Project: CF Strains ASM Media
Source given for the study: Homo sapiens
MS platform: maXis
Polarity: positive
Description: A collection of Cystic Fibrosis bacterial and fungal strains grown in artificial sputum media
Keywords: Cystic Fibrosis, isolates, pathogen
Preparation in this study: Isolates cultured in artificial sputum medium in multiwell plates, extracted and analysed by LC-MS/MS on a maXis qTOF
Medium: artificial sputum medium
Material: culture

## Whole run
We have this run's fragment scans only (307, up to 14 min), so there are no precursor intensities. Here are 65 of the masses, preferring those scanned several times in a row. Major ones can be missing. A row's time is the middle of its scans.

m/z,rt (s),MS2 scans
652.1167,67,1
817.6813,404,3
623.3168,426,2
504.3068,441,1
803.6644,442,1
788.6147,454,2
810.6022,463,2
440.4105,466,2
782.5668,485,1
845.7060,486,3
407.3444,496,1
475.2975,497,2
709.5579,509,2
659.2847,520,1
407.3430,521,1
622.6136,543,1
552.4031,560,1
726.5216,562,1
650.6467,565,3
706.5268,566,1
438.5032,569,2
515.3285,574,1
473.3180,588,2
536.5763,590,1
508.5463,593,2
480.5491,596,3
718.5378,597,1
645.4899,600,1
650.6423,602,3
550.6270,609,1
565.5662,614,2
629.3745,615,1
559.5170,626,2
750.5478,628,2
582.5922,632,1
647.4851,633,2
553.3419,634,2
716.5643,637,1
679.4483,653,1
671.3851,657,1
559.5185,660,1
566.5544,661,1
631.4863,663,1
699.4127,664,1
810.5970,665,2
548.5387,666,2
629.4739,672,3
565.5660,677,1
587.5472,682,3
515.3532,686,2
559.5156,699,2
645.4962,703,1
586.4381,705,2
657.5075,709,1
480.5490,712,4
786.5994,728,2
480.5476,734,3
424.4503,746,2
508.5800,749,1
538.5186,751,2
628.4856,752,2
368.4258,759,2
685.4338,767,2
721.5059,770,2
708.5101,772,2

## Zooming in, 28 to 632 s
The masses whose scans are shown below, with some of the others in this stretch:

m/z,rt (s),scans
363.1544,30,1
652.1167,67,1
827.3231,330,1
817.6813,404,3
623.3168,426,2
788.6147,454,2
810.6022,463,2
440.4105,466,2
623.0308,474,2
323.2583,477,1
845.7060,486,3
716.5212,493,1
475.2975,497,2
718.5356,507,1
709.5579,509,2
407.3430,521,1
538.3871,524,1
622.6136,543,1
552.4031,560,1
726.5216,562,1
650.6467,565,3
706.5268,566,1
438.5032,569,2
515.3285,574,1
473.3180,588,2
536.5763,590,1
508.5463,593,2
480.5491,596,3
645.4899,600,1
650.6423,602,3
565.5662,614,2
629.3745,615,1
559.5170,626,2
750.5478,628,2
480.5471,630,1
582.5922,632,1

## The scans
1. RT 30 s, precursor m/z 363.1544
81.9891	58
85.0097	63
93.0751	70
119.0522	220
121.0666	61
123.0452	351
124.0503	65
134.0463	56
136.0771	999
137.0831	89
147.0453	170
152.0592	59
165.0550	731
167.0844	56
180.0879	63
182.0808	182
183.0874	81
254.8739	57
Assigned product ions: 182.0808 C9H12NO3+, 165.0550 C9H9O3+, 147.0453 C9H7O2+, 123.0452 C7H7O2+. Composition C18H23N2O6+; not identified further. Confidence 1.00. Likely class: Carboxylic acids and derivatives.

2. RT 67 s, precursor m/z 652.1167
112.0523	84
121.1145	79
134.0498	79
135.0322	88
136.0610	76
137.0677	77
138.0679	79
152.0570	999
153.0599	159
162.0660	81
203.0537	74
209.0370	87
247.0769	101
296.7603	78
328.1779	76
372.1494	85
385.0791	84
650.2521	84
Ion C20H28N7O14P2+, likely [M+H]+ of C20H27N7O14P2; structure open. Confidence 0.74. Likely class: Pyrimidine nucleotides.
Chance of each structure for C20H27N7O14P2 [M+H]+: Cc1cn(C2CC(O)C(COP(=O)(O)OC3CC(n4cnc5c(=O)[nH]c(N)nc54)OC3COP(=O)(O)O)O2)c(=O)[nH]c1=O 0.38; Cc1cn(C2CC(O)C(C(OP(=O)(O)O)C3CC(n4cnc5c(=O)[nH]c(N)nc54)OC3COP(=O)(O)O)O2)c(=O)[nH]c1=O 0.05; Cc1cn(C2CC(OP(=O)(O)OCC3OC(n4cnc5c(=O)[nH]c(N)nc54)CC3OP(=O)(O)O)C(CO)O2)c(=O)[nH]c1=O 0.05; Cc1cn(C2CC(OP(=O)(O)OCC3OC(n4cnc5c(=O)[nH]c(N)nc54)CC3O)C(COP(=O)(O)O)O2)c(=O)[nH]c1=O 0.04; Cc1cn(C2CC(OP(=O)(O)O)C(COP(=O)(O)O)(CC3OC(n4cnc5c(=O)[nH]c(N)nc54)CC3O)O2)c(=O)[nH]c1=O 0.03; something else 0.45

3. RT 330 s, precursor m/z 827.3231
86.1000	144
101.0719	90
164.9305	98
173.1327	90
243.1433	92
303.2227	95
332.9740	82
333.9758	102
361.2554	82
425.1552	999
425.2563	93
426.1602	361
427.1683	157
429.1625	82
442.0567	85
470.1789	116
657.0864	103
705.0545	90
Small ions: 173.1327 C13H17+, 101.0719 C4H9N2O+.

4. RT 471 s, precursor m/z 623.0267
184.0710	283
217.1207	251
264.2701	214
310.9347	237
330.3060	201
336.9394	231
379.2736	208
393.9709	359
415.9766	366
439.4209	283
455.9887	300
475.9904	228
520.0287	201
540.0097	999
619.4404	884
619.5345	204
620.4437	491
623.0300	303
Reads as inorganic or metal-containing ion. This scan alone may not settle the call. Confidence 0.76.

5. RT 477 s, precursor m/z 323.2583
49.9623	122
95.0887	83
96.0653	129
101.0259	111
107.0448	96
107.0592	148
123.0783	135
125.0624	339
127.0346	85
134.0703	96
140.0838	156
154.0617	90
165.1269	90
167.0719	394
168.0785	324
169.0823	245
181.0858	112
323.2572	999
Peaks explained: 181.0858 C10H13O3+, 165.1269 C11H17O+. Tentative composition C20H35O3+. Much of the strong signal is not assigned to this ion.

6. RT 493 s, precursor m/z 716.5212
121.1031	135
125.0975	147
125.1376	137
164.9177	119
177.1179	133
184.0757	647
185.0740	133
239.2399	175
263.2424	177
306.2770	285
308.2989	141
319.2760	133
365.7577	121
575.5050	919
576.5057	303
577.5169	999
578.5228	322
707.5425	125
Assigned ions: 577.5169 C37H69O4+, 575.5050 C37H67O4+, 306.2770 C20H36NO+, 184.0757 C12H10NO+. Composition C39H75NO8P+; not identified further. Confidence 0.99. Likely class: Glycerophospholipids.

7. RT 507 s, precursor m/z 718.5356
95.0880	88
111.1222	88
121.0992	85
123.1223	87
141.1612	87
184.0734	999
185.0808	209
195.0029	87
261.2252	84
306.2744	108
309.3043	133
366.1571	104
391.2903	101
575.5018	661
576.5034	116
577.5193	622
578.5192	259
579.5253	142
Assigned ions: 577.5193 C37H69O4+, 575.5018 C37H67O4+, 185.0808 C9H13O4+, 184.0734 C5H15NO4P+. Composition C39H77NO8P+; not identified further. Confidence 0.94. Likely class: Glycerophospholipids.

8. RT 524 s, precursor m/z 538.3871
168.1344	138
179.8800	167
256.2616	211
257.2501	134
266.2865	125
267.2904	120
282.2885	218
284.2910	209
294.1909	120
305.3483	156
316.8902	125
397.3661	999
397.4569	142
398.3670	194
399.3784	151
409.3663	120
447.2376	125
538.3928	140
Fragment formulas: 409.3663 C26H49O3+, 397.3661 C25H49O3+, 266.2865 C18H36N+, 256.2616 C16H34NO+. LPE 22:0, C27H56NO7P, [M+H]+; lysophosphatidylethanolamine by its class-specific fragments.

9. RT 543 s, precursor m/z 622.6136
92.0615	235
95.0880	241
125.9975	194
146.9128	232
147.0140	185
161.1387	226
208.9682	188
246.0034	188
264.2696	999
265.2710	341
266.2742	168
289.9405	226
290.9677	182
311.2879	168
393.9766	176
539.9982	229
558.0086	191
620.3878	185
[M+H]+ of Cer 18:1;O2/22:0, C40H79NO3 (rule-based lipid annotation).

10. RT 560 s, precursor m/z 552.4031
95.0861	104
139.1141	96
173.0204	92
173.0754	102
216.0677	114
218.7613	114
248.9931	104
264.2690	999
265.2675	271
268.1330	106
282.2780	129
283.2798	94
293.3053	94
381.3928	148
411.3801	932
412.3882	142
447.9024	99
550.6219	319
Fragments: 411.3801 C26H51O3+, 282.2780 C18H36NO+, 264.2690 C18H34N+, 173.0204 C3H10O6P+, 95.0861 C7H11+. LPE 23:0, C28H58NO7P, [M+H]+; lysophosphatidylethanolamine by its class-specific fragments. Branching and the place of the chain on the backbone are not determined.

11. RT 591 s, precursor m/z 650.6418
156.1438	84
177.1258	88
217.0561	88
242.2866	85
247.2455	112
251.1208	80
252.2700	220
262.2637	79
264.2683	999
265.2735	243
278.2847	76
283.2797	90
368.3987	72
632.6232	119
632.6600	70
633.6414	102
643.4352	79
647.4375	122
Fragments: 278.2847 C19H36N+, 264.2683 C18H34N+, 252.2700 C17H34N+. Lipid: Cer 18:1;O2/24:0 (C42H83NO3, [M+H]+).

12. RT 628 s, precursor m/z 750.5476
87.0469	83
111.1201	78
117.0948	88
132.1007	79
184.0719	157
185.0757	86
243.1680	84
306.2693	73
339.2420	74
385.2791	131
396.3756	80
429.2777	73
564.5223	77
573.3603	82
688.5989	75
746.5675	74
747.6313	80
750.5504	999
Fragment formulas: 429.2777 C23H42O5P+, 184.0719 C5H15NO4P+, 132.1007 C6H14NO2+. Level 4: C43H77NO7P+.

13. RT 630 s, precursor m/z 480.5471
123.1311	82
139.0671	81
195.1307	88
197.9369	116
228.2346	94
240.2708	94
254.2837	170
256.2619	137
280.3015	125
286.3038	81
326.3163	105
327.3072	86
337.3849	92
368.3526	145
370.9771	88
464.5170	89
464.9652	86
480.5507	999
Tentative composition C33H70N+. This scan alone may not settle the call.

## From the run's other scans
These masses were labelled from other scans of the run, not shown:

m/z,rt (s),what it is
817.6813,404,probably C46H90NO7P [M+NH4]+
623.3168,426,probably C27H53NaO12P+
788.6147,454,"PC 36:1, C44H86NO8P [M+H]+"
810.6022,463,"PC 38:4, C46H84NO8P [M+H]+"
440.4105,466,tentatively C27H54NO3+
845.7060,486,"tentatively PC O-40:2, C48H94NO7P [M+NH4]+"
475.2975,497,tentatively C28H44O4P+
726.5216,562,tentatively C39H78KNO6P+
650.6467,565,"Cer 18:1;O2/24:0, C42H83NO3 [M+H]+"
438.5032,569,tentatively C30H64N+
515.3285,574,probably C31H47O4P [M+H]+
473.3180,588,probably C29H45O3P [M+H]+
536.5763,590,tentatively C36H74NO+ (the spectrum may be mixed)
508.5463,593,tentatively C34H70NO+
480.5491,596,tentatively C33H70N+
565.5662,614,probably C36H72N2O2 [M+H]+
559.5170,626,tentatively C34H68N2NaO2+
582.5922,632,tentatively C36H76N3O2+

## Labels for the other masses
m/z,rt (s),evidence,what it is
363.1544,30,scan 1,C18H23N2O6+
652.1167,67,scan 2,probably C20H27N7O14P2 [M+H]+
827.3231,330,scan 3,not assigned
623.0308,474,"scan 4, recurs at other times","probably an inorganic or metal-containing ion (perhaps background, or a peak's tail)"
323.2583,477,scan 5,tentatively C20H35O3+ (the spectrum may be mixed)
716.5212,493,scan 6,C39H75NO8P+
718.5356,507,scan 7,C39H77NO8P+
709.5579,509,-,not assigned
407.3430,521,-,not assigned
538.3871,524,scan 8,"LPE 22:0, C27H56NO7P [M+H]+"
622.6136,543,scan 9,"Cer 18:1;O2/22:0, C40H79NO3 [M+H]+"
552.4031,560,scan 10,"LPE 23:0, C28H58NO7P [M+H]+"
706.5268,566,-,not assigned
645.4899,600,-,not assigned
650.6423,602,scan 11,"Cer 18:1;O2/24:0, C42H83NO3 [M+H]+"
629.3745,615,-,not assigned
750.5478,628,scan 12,C43H77NO7P+
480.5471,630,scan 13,tentatively C33H70N+